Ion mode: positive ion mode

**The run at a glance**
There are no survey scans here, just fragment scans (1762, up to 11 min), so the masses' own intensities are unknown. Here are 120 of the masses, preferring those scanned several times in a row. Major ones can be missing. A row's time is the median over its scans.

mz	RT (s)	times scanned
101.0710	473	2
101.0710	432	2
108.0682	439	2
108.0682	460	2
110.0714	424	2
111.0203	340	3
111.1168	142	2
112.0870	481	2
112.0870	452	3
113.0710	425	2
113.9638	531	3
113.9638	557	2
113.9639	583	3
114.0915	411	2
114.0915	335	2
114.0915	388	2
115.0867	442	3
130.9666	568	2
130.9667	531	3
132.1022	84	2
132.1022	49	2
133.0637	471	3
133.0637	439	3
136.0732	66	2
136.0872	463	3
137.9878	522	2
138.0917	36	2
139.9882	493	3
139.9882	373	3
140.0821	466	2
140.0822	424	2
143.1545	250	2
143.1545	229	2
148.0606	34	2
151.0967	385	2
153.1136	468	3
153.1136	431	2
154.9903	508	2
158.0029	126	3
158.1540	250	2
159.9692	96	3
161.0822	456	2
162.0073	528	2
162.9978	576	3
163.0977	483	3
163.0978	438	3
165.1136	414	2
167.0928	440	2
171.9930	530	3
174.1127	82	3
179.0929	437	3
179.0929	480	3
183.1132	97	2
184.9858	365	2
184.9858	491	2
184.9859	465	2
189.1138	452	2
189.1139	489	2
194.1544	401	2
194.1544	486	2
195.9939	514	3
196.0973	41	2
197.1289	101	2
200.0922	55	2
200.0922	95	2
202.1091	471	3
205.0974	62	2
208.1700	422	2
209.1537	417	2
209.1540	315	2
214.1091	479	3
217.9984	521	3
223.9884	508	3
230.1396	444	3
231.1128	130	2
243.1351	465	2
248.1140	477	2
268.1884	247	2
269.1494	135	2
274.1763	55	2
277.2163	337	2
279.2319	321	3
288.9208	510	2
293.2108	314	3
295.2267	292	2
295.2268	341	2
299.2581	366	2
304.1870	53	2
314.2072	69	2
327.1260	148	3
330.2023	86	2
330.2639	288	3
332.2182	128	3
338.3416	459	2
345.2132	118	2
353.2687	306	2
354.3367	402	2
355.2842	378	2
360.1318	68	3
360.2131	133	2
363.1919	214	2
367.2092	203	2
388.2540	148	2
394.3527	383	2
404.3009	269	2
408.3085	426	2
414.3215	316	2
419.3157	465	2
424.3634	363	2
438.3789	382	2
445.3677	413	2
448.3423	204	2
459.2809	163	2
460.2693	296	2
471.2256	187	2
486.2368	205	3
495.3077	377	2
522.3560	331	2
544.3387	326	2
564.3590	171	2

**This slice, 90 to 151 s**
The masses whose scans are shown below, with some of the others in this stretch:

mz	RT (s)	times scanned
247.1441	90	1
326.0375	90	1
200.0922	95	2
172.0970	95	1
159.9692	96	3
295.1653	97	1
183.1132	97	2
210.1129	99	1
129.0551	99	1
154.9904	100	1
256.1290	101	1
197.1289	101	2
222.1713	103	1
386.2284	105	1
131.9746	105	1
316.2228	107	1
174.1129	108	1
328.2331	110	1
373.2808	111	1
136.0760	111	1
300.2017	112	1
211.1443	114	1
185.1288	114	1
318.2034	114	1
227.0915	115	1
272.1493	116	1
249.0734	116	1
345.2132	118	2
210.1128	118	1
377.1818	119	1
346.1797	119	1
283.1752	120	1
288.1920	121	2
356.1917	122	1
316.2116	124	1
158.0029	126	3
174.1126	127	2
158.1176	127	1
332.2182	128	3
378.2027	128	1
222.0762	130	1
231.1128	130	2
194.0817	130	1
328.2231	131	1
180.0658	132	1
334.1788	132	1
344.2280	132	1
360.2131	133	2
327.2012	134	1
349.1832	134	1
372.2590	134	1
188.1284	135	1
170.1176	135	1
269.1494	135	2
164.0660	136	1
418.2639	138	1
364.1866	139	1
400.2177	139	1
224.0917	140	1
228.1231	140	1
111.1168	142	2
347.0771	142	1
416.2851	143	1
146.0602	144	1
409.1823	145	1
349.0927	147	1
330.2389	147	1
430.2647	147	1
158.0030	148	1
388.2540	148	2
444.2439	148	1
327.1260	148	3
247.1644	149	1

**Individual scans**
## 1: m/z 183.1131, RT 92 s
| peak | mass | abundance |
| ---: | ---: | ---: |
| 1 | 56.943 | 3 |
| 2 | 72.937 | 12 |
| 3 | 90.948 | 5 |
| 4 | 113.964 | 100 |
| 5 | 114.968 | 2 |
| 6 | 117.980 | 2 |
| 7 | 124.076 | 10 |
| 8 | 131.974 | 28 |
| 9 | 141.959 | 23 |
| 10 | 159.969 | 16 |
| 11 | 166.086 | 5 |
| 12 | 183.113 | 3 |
Likely inorganic or metal-containing ion. Estimated probability 0.80.

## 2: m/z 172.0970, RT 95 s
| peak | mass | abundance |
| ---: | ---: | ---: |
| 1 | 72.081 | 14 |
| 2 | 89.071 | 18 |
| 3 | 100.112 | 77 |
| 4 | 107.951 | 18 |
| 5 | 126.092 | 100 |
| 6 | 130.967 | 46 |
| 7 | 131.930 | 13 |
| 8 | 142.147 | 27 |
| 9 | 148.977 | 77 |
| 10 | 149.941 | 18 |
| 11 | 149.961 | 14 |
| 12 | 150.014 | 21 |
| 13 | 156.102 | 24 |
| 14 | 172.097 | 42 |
The ion is C8H14NO3+.

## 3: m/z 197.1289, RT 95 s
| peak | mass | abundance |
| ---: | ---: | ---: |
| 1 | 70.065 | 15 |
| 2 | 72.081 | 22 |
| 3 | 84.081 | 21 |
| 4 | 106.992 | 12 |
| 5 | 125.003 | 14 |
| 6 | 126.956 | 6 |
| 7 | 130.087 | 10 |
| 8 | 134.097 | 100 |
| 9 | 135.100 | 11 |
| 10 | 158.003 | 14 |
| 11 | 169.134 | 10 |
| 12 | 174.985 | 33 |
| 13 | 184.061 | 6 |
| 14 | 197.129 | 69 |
Best ion formula, uncertain: C10H17N2O2+. Estimated probability 0.60.
Peak assignments: 70.065: C4H8N+; 72.081: C4H10N+; 84.081: C5H10N+; 130.087: C6H12NO2+; 134.097: C9H12N+; 169.134: C9H17N2O+; 197.129: C10H17N2O2+ precursor

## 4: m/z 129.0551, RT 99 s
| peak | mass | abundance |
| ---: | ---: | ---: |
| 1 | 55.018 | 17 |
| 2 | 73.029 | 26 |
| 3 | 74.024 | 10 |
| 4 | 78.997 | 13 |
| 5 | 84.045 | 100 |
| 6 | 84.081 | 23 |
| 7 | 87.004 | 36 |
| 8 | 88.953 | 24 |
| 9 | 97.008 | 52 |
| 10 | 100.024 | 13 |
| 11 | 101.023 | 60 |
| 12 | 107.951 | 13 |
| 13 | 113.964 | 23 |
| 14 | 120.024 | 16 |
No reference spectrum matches. No formula scored well. Losses from the precursor: C2H4 to 101.023. Low-mass fragments fit 101.023 C4H5O3+, 84.045 C4H6NO+, 74.024 C2H4NO2+, 73.029 C3H5O2+, 55.018 C3H3O+.

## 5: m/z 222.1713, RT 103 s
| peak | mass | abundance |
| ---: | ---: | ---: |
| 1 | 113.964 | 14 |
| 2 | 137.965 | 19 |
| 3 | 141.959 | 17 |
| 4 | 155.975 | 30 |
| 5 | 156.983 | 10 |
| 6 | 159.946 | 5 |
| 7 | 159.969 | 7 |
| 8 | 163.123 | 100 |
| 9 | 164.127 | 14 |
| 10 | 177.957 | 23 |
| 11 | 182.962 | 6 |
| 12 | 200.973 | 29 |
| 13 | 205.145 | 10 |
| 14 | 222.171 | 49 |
C11H20N5+; most likely C11H19N5 as [M+H]+. No structure assigned.

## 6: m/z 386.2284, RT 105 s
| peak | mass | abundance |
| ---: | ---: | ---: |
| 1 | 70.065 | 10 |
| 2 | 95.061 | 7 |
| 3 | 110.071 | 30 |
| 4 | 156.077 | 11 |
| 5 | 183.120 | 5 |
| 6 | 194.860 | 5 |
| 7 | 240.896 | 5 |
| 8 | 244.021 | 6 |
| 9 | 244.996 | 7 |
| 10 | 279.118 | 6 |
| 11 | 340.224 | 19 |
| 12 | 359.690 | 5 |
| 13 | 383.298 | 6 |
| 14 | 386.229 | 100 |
Best ion formula, uncertain: C18H32N3O6+. Estimated probability 0.60.
Peak assignments: 70.065: C4H8N+; 95.061: C5H7N2+; 110.071: C5H8N3+; 156.077: C6H10N3O2+; 340.224: C17H30N3O4+; 386.229: C18H32N3O6+ precursor

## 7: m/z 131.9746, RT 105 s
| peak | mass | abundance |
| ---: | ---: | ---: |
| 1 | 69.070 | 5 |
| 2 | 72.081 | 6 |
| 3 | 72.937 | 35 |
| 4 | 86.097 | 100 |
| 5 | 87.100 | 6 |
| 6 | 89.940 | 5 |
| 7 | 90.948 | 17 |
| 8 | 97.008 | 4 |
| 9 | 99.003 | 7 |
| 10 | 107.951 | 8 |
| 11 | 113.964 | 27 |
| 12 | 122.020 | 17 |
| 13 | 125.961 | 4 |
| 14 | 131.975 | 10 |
Probably not a sample metabolite as such: iron adduct ion, FeC2H6NO2+. Estimated probability 0.97.

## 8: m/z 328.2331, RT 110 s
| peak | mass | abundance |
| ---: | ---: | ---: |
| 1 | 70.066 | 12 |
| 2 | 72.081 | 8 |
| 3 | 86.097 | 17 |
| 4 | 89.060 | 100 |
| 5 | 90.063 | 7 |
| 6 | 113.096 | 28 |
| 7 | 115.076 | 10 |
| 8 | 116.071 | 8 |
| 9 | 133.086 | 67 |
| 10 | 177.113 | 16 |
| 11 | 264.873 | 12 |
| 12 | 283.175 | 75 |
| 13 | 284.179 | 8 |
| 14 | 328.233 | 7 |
[M+NH4]+ of C14H30O7; best candidate, uncertain: CCOCCOCCOCCOCCOCCOCCO. Estimated probability 0.58. Likely class: Organooxygen compounds.
Possible structures for C14H30O7 [M+NH4]+ (probability): CCOCCOCCOCCOCCOCCOCCO, p=58%; not listed, p=42%
Peak assignments: 89.060: C4H9O2+; 113.096: C7H13O+; 115.076: C6H11O2+; 133.086: C6H13O3+; 177.113: C8H17O4+; 283.175: C12H27O7+; 328.233: C14H34NO7+ precursor

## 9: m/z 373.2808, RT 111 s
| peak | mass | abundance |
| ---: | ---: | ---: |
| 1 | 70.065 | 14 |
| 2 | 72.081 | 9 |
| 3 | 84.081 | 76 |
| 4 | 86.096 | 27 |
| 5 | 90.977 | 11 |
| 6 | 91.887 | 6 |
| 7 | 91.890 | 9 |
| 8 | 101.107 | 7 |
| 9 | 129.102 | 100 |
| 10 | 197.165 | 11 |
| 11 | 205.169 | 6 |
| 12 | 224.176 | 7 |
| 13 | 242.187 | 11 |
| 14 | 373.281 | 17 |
Tentatively Leu-Lys-Leu, CC(C)CC(N)C(=O)NC(CCCCN)C(=O)NC(CC(C)C)C(=O)O or a related isomer (C18H36N4O4, [M+H]+). Estimated probability 0.52. Likely class: Polypeptides.
Peak assignments: 70.065: C4H8N+; 72.081: C4H10N+; 84.081: C5H10N+; 86.096: C5H12N+; 101.107: C5H13N2+; 129.102: C6H13N2O+; 197.165: C11H21N2O+; 224.176: C12H22N3O+; 242.187: C12H24N3O2+; 373.281: C18H37N4O4+ precursor

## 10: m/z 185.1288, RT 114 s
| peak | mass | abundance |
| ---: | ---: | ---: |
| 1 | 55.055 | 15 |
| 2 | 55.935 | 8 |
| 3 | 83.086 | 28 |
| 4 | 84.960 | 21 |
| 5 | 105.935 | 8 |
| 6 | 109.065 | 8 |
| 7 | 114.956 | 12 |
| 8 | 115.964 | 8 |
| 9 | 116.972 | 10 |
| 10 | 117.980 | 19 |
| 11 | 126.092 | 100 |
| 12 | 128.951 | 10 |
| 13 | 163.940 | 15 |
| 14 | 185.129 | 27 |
C9H17N2O2+; most likely C9H16N2O2 as [M+H]+. No structure assigned. This scan alone may not settle the call. Estimated probability 0.71.
Peak assignments: 55.055: C4H7+; 83.086: C6H11+; 109.065: C7H9O+; 126.092: C7H12NO+; 185.129: C9H17N2O2+ precursor

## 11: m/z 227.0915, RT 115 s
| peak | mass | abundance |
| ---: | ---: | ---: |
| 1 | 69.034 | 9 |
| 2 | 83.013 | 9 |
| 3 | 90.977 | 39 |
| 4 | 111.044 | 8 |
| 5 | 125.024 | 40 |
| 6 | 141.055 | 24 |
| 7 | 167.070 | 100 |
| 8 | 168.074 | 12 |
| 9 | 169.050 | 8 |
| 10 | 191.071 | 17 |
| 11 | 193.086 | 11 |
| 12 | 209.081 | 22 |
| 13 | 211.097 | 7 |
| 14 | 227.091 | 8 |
[M+H]+ of C11H14O5; best candidate, uncertain: Lunatinin E, CC(=O)CC(O)Cc1cc(O)c(C)c(=O)o1. Estimated probability 0.69.
Possible structures for C11H14O5 [M+H]+ (probability): Lunatinin E, CC(=O)CC(O)Cc1cc(O)c(C)c(=O)o1, p=69%; Ampelopyrone, CC(=O)OC(C)Cc1cc(O)c(C)c(=O)o1, p=4%; not listed, p=27%
Peak assignments: 69.034: C4H5O+; 83.013: C4H3O2+; 111.044: C6H7O2+; 125.024: C6H5O3+; 141.055: C7H9O3+; 167.070: C9H11O3+; 169.050: C8H9O4+; 191.071: C11H11O3+; 209.081: C11H13O4+; 227.091: C11H15O5+ precursor

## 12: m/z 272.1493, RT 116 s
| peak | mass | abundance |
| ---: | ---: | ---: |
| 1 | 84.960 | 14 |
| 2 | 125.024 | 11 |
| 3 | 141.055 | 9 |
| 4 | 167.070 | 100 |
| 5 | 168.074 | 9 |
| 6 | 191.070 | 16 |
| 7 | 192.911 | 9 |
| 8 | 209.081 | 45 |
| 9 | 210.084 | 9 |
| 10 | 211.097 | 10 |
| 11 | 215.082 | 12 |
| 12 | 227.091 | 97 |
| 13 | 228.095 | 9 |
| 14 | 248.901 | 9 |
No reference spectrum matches. Candidate ion formulas, none certain: C13H22NO5+, score 0.57. Under C13H22NO5+: assigned ions: 227.091 C11H15O5+, 211.097 C11H15O4+, 209.081 C11H13O4+, 191.070 C11H11O3+, 167.070 C9H11O3+, 141.055 C7H9O3+, 125.024 C6H5O3+. Losses from the precursor: C2H7N to 227.091.

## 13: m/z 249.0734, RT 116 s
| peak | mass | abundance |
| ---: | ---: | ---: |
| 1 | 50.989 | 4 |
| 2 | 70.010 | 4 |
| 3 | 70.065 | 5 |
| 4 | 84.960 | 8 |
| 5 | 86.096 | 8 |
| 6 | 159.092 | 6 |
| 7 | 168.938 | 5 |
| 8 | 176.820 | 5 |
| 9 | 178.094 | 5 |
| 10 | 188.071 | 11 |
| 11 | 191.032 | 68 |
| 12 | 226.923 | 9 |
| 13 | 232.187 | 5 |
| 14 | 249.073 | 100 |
Elutes with scan 11, and together they fit one molecule, C11H14O5, as [M+H]+ there and [M+Na]+ here. Without that clue: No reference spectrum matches. No formula scored well. Low-mass fragments fit 86.096 C5H12N+, 70.065 C4H8N+.

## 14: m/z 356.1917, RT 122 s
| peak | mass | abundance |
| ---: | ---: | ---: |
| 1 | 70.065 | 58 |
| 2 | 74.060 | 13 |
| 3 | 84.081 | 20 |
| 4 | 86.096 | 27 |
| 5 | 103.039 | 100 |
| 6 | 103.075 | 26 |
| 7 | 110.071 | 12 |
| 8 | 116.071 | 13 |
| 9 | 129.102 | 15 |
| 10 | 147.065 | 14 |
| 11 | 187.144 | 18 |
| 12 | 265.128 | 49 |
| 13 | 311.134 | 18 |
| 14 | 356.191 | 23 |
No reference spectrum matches. Candidate ion formulas, none certain: C14H30NO9+, score 0.63. Under C14H30NO9+: assigned ions: 311.134 C12H23O9+, 265.128 C11H21O7+, 147.065 C6H11O4+, 103.075 C5H11O2+, 103.039 C4H7O3+. Losses from the precursor: C2H7N to 311.134, C3H9NO2 to 265.128.

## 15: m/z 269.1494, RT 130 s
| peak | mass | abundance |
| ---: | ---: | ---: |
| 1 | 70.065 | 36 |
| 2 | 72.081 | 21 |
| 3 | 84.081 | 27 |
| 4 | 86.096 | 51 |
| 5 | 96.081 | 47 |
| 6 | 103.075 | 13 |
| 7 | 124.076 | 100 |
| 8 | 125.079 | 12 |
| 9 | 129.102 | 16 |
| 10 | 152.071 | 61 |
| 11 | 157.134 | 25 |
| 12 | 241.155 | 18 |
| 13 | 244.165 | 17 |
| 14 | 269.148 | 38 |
Best ion formula, uncertain: C13H21N2O4+. This scan alone may not settle the call. Estimated probability 0.75.
Peak assignments: 70.065: C4H8N+; 72.081: C4H10N+; 84.081: C5H10N+; 86.096: C5H12N+; 96.081: C6H10N+; 103.075: C5H11O2+; 124.076: C7H10NO+; 129.102: C6H13N2O+; 152.071: C8H10NO2+; 157.134: C8H17N2O+; 241.155: C12H21N2O3+; 269.148: C13H21N2O4+ precursor

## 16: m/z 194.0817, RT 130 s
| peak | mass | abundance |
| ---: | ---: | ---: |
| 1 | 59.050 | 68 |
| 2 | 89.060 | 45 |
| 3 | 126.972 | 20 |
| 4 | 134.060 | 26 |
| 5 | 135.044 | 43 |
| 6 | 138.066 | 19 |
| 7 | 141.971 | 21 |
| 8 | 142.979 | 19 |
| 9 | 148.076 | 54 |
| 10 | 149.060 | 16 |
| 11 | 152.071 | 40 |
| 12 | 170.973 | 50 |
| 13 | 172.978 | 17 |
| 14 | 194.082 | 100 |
C10H12NO3+; most likely C10H11NO3 as [M+H]+. No structure assigned. Estimated probability 0.88.
Possible structures for C10H11NO3 [M+H]+ (probability): actarit, CC(=O)Nc1ccc(CC(=O)O)cc1, p=11%; N-acetyl-alpha-phenylglycine, CC(=O)NC(C(=O)O)c1ccccc1, p=3%; not listed, p=86%
Peak assignments: 59.050: C3H7O+; 89.060: C4H9O2+; 134.060: C8H8NO+; 135.044: C8H7O2+; 148.076: C9H10NO+; 149.060: C9H9O2+; 152.071: C8H10NO2+; 194.082: C10H12NO3+ precursor

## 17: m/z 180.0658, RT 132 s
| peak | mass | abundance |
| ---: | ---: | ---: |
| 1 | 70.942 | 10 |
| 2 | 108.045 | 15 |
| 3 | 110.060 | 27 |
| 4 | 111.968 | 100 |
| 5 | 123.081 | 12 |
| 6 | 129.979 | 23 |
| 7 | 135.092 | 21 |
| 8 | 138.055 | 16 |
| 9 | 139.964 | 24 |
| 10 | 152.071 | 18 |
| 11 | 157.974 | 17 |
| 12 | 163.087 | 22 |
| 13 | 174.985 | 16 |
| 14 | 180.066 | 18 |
Best ion formula, uncertain: C9H10NO3+. Possibly formed in the source. Some main peaks are unassigned, so the spectrum may be mixed.

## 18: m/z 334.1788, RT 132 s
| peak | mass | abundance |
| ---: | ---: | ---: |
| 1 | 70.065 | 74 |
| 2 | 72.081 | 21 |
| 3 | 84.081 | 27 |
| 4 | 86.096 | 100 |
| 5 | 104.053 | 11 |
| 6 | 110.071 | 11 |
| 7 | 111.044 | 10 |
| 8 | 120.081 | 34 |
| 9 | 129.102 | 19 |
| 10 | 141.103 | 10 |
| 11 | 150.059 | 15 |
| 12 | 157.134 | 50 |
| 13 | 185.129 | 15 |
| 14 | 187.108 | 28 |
Tentatively Ala-Leu-Met, CSCCC(NC(=O)C(CC(C)C)NC(=O)C(C)N)C(=O)O or a related isomer (C14H27N3O4S, [M+H]+). Estimated probability 0.51.
Possible structures for C14H27N3O4S [M+H]+ (probability): Ala-Leu-Met, CSCCC(NC(=O)C(CC(C)C)NC(=O)C(C)N)C(=O)O, p=20%; Ala-Ile-Met, CCC(C)C(NC(=O)C(C)N)C(=O)NC(CCSC)C(=O)O, p=12%; not listed, p=68%
Peak assignments: 70.065: C4H8N+; 72.081: C4H10N+; 84.081: C5H10N+; 86.096: C5H12N+; 104.053: C4H10NS+; 110.071: C5H8N3+; 111.044: C6H7O2+; 120.081: C8H10N+; 129.102: C6H13N2O+; 141.103: C7H13N2O+; 150.059: C5H12NO2S+; 157.134: C8H17N2O+; 185.129: C9H17N2O2+; 187.108: C8H15N2O3+

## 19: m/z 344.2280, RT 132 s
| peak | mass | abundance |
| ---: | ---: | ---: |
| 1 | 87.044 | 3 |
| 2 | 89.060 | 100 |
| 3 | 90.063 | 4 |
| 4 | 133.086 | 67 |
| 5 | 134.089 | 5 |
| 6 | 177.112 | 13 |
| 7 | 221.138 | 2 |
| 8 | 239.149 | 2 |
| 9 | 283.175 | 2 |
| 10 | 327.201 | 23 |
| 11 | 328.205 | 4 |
Best structure, with high confidence: heptaethylene glycol, OCCOCCOCCOCCOCCOCCOCCO (C14H30O8, [M+NH4]+). Estimated probability 0.96. Likely class: Organooxygen compounds.
Possible structures for C14H30O8 [M+NH4]+ (probability): heptaethylene glycol, OCCOCCOCCOCCOCCOCCOCCO, p=96%; not listed, p=4%
Peak assignments: 89.060: C4H9O2+ from *CCOCCO; 133.086: C6H13O3+ from *CCOCCOCCO; 177.112: C8H17O4+ from *CCOCCOCCOCCO; 327.201: C14H31O8+

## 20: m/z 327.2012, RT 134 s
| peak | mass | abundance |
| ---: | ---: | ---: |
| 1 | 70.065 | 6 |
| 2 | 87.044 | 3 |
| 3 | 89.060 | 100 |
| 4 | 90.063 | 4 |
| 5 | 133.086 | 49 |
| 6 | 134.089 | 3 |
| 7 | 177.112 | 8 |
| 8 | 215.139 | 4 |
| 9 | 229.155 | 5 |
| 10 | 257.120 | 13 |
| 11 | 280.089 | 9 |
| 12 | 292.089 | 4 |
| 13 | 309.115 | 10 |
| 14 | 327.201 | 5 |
Elutes with scan 19, and together they fit one molecule, C14H30O8, as [M+NH4]+ there and [M+H]+ here. [M+H]+ of C14H30O8; best candidate, uncertain: heptaethylene glycol, OCCOCCOCCOCCOCCOCCOCCO. Another ion of the same compound would help confirm this. Estimated probability 0.54.
Peak assignments: 89.060: C4H9O2+; 133.086: C6H13O3+; 177.112: C8H17O4+; 327.201: C14H31O8+ precursor

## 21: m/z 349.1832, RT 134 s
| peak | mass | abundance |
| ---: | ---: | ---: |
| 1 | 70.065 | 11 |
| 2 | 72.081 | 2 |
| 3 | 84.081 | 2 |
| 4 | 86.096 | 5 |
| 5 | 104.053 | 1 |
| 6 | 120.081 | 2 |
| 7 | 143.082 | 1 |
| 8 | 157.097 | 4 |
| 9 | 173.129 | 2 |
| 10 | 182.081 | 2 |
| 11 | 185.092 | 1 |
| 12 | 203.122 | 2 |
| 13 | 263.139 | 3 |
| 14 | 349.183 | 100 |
Elutes with scan 19, and together they fit one molecule, C14H30O8, as [M+NH4]+ there and [M+Na]+ here. From this scan alone: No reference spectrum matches. Candidate ion formulas, none certain: C12H25N6O6+, score 0.23. Low-mass fragments fit 173.129 C8H17N2O2+, 157.097 C7H13N2O2+, 143.082 C6H11N2O2+, 120.081 C8H10N+, 86.096 C5H12N+, 84.081 C5H10N+, 72.081 C4H10N+, 70.065 C4H8N+.

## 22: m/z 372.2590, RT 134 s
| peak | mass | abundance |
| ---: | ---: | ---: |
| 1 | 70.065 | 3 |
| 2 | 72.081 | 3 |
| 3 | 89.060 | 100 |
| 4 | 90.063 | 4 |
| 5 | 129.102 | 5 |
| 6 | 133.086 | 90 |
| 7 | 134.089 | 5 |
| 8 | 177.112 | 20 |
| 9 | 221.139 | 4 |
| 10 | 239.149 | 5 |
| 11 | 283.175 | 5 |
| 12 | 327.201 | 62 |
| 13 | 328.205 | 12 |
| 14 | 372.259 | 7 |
C16H38NO8+; most likely C16H34O8 as [M+NH4]+. No structure assigned. Estimated probability 0.87. Likely class: Organooxygen compounds.
Peak assignments: 89.060: C4H9O2+; 133.086: C6H13O3+; 177.112: C8H17O4+; 239.149: C10H23O6+; 283.175: C12H27O7+; 327.201: C14H31O8+; 372.259: C16H38NO8+ precursor

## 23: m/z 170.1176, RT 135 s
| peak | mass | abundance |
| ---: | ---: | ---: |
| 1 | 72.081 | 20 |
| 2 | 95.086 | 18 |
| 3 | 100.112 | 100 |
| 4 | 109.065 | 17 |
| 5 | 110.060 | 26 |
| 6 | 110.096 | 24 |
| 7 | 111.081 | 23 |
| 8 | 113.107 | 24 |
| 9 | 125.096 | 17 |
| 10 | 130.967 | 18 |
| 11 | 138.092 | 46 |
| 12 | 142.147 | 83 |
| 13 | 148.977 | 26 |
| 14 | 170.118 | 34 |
C9H16NO2+; most likely C9H15NO2 as [M+H]+. No structure assigned. Estimated probability 0.81.
Peak assignments: 72.081: C4H10N+; 95.086: C7H11+; 100.112: C6H14N+; 109.065: C7H9O+; 110.060: C6H8NO+; 110.096: C7H12N+; 111.081: C7H11O+; 125.096: C8H13O+; 138.092: C8H12NO+; 170.118: C9H16NO2+ precursor

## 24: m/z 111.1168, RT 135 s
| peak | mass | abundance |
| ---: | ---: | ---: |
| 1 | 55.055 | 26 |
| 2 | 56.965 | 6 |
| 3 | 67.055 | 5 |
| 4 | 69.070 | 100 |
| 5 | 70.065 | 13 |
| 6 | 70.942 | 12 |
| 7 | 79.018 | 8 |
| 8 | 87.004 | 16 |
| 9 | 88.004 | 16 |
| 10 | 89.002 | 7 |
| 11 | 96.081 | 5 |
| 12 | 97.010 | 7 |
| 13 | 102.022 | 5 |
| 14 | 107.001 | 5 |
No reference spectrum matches. No formula scored well. Losses from the precursor: C3H6 to 69.070, C4H8 to 55.055. Low-mass fragments fit 69.070 C5H9+, 55.055 C4H7+.

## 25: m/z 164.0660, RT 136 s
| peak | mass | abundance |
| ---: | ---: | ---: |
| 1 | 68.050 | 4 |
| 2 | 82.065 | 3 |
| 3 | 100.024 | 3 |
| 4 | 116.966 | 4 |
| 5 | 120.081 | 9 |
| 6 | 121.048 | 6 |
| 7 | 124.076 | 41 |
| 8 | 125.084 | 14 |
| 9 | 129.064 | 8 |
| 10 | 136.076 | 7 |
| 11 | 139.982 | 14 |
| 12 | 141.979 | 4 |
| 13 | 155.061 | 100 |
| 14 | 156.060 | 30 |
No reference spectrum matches. No formula scored well.

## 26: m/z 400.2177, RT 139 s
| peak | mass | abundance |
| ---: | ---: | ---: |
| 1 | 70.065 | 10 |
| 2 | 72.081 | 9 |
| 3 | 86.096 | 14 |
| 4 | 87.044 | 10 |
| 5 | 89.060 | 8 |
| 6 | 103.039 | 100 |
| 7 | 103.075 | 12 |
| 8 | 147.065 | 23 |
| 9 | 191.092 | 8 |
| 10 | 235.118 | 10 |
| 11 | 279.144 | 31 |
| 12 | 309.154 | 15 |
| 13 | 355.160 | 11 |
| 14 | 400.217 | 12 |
C16H34NO10+; most likely C16H30O10 as [M+NH4]+. No structure assigned. Estimated probability 0.89. Likely class: Carboxylic acids and derivatives.
Possible structures for C16H30O10 [M+NH4]+ (probability): COC(=O)CCOCCOCCOCCOCCOCCOCC(=O)O, p=14%; CCOC(=O)COCCOCCOCCOCCOCCOCC(=O)O (in silico), p=11%; not listed, p=75%
Peak assignments: 87.044: C4H7O2+; 89.060: C4H9O2+; 103.039: C4H7O3+; 103.075: C5H11O2+; 147.065: C6H11O4+; 191.092: C8H15O5+; 235.118: C10H19O6+; 279.144: C12H23O7+; 309.154: C13H25O8+; 355.160: C14H27O10+; 400.217: C16H34NO10+ precursor

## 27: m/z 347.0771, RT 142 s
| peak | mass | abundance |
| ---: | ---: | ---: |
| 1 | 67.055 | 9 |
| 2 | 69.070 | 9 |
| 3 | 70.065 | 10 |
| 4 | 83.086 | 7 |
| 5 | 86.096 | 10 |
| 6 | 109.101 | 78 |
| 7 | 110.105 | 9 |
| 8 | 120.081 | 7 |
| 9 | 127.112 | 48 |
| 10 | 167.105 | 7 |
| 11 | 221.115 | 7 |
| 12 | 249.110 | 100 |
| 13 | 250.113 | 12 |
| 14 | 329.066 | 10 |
C12H20NaO8S+; most likely C12H20O8S as [M+Na]+. No structure assigned. Estimated probability 0.85.
Peak assignments: 67.055: C5H7+; 69.070: C5H9+; 83.086: C6H11+; 109.101: C8H13+; 127.112: C8H15O+; 167.105: C8H16NaO2+; 221.115: C11H18NaO3+; 249.110: C12H18NaO4+

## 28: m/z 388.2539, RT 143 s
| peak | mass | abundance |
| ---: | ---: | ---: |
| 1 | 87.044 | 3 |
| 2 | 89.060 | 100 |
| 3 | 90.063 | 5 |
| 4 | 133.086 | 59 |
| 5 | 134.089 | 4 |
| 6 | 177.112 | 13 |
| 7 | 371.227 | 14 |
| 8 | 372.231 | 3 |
[M+NH4]+ of C16H34O9, probably Octaethylene glycol, OCCOCCOCCOCCOCCOCCOCCOCCO. Estimated probability 0.90. Likely class: Organooxygen compounds.
Possible structures for C16H34O9 [M+NH4]+ (probability): Octaethylene glycol, OCCOCCOCCOCCOCCOCCOCCOCCO, p=90%; not listed, p=10%
Peak assignments: 89.060: C4H9O2+ from *CCOCCO; 133.086: C6H13O3+ from *CCOCCOCCO; 177.112: C8H17O4+ from *CCOCCOCCOCCO; 371.227: C16H35O9+

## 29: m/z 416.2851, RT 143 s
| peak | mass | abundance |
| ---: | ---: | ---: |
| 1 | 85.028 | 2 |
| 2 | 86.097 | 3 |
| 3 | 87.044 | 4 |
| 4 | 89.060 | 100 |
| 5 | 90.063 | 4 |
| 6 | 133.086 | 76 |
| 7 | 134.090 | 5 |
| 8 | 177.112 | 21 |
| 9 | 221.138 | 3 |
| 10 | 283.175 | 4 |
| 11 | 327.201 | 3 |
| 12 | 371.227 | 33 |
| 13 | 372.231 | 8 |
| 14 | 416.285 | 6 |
C18H42NO9+; most likely C18H38O9 as [M+NH4]+. No structure assigned. Estimated probability 0.84. Likely class: Organooxygen compounds.
Possible structures for C18H38O9 [M+NH4]+ (probability): 3,6,9,12,15,18,21,24-octaoxahexacosan-1-ol, CCOCCOCCOCCOCCOCCOCCOCCOCCO, p=41%; not listed, p=59%
Peak assignments: 89.060: C4H9O2+; 133.086: C6H13O3+; 177.112: C8H17O4+; 371.227: C16H35O9+; 416.285: C18H42NO9+ precursor

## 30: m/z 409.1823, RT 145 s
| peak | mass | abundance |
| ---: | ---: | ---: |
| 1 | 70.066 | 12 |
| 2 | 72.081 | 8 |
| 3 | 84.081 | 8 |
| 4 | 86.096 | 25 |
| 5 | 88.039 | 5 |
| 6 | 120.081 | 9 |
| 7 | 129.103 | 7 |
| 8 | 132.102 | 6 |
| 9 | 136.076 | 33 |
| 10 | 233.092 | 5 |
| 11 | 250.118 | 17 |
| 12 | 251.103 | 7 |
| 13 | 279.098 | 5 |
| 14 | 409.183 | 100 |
Appears at about the same time as scan 28, and the two masses fit one molecule, C16H34O9, as [M+NH4]+ there and [M+K]+ here. From this scan alone: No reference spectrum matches. No formula scored well. Low-mass fragments fit 136.076 C8H10NO+, 132.102 C6H14NO2+, 129.103 C6H13N2O+, 120.081 C8H10N+, 88.039 C3H6NO2+, 86.096 C5H12N+, 84.081 C5H10N+, 72.081 C4H10N+, 70.066 C4H8N+.

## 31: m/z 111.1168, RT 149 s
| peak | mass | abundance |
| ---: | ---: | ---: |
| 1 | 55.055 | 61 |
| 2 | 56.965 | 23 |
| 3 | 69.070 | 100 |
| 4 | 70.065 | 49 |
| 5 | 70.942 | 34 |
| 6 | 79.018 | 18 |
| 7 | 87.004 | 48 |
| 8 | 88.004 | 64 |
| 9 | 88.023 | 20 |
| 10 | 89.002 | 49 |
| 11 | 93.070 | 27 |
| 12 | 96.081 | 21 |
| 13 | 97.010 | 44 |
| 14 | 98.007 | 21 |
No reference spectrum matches. No formula scored well. Losses from the precursor: C3H6 to 69.070, C4H8 to 55.055. Low-mass fragments fit 69.070 C5H9+, 55.055 C4H7+.

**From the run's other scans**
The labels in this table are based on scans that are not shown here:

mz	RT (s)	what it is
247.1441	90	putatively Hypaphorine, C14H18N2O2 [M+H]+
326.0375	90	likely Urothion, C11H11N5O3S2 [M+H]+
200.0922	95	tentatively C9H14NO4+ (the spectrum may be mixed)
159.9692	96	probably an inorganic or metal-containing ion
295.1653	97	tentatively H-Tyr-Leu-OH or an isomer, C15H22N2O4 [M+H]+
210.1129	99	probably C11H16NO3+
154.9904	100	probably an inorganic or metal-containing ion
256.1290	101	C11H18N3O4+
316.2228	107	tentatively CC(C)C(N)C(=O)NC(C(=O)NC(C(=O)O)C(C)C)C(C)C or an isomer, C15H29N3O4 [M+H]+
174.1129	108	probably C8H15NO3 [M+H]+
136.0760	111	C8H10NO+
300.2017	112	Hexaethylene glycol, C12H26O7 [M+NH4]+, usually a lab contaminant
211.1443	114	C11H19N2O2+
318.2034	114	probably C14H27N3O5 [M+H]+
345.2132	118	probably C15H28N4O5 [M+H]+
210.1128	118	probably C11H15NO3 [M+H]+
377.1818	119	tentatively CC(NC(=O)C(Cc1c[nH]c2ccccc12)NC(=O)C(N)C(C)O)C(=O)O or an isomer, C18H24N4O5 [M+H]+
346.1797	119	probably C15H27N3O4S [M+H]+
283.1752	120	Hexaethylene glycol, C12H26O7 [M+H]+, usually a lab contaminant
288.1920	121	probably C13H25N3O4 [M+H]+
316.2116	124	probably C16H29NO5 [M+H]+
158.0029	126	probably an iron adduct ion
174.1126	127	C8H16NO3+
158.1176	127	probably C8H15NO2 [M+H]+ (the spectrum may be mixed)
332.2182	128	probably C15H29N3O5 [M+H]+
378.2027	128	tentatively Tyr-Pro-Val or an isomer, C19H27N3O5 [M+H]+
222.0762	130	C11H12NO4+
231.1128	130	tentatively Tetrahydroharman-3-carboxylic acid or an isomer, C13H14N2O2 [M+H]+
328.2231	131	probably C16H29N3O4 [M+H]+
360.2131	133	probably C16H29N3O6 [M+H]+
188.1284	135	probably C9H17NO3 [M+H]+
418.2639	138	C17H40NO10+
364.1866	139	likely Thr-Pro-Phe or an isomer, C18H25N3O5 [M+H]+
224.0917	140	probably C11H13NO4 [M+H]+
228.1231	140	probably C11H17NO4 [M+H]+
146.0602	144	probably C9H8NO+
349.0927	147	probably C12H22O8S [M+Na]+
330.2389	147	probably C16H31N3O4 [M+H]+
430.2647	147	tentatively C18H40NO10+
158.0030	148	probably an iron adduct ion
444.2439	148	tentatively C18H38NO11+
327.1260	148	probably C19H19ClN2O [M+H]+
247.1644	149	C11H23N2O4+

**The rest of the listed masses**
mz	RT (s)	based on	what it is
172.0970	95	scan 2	probably C8H14NO3+
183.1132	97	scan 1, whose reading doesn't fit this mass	unassigned
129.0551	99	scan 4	unassigned
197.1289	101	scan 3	tentatively C10H17N2O2+
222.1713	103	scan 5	probably C11H19N5 [M+H]+
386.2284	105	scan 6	tentatively C18H32N3O6+
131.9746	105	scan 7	probably an iron adduct ion
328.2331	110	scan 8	tentatively CCOCCOCCOCCOCCOCCOCCO, C14H30O7 [M+NH4]+, usually a lab contaminant
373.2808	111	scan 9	tentatively Leu-Lys-Leu or an isomer, C18H36N4O4 [M+H]+
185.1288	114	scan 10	probably C9H16N2O2 [M+H]+
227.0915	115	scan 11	tentatively Lunatinin E, C11H14O5 [M+H]+
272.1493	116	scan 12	unassigned
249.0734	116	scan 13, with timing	probably [M+Na]+ of the molecule that gives 227.0915 (tentatively Lunatinin E)
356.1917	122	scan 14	unassigned
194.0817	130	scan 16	probably C10H11NO3 [M+H]+
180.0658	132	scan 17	tentatively C9H10NO3+ (the spectrum may be mixed)
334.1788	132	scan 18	tentatively Ala-Leu-Met or an isomer, C14H27N3O4S [M+H]+
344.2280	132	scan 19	heptaethylene glycol, C14H30O8 [M+NH4]+, usually a lab contaminant
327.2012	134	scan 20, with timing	probably [M+H]+ of the molecule that gives 344.2280 (heptaethylene glycol), usually a lab contaminant
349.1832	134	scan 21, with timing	probably [M+Na]+ of the molecule that gives 344.2280 (heptaethylene glycol), usually a lab contaminant
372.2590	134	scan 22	probably C16H34O8 [M+NH4]+, in a PEG-type series, so probably a contaminant
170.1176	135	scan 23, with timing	probably [M+H-H2O]+ of the molecule that gives 188.1284 (C9H17NO3)
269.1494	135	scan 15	tentatively C13H21N2O4+
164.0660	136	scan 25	unassigned
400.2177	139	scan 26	probably C16H30O10 [M+NH4]+
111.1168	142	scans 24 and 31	unassigned
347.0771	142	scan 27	probably C12H20O8S [M+Na]+
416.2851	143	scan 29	probably C18H38O9 [M+NH4]+, in a PEG-type series, so probably a contaminant
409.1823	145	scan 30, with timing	probably [M+K]+ of the molecule that gives 388.2540 (likely Octaethylene glycol), usually a lab contaminant
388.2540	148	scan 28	likely Octaethylene glycol, C16H34O9 [M+NH4]+, usually a lab contaminant

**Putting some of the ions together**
- At 115 s, 2 masses probably come from one molecule, tentatively Lunatinin E (C11H14O5): 227.0915 [M+H]+ and 249.0734 [M+Na]+.
- At 132 s, 3 masses probably come from one molecule, heptaethylene glycol (C14H30O8), usually a lab contaminant: 344.2280 [M+NH4]+, 327.2012 [M+H]+ and 349.1832 [M+Na]+.
- At 135 s, 2 masses probably come from one molecule, C9H17NO3: 188.1284 [M+H]+ and 170.1176 [M+H-H2O]+.
- At 148 s, 2 masses probably come from one molecule, likely Octaethylene glycol (C16H34O9), usually a lab contaminant: 388.2540 [M+NH4]+ and 409.1823 [M+K]+.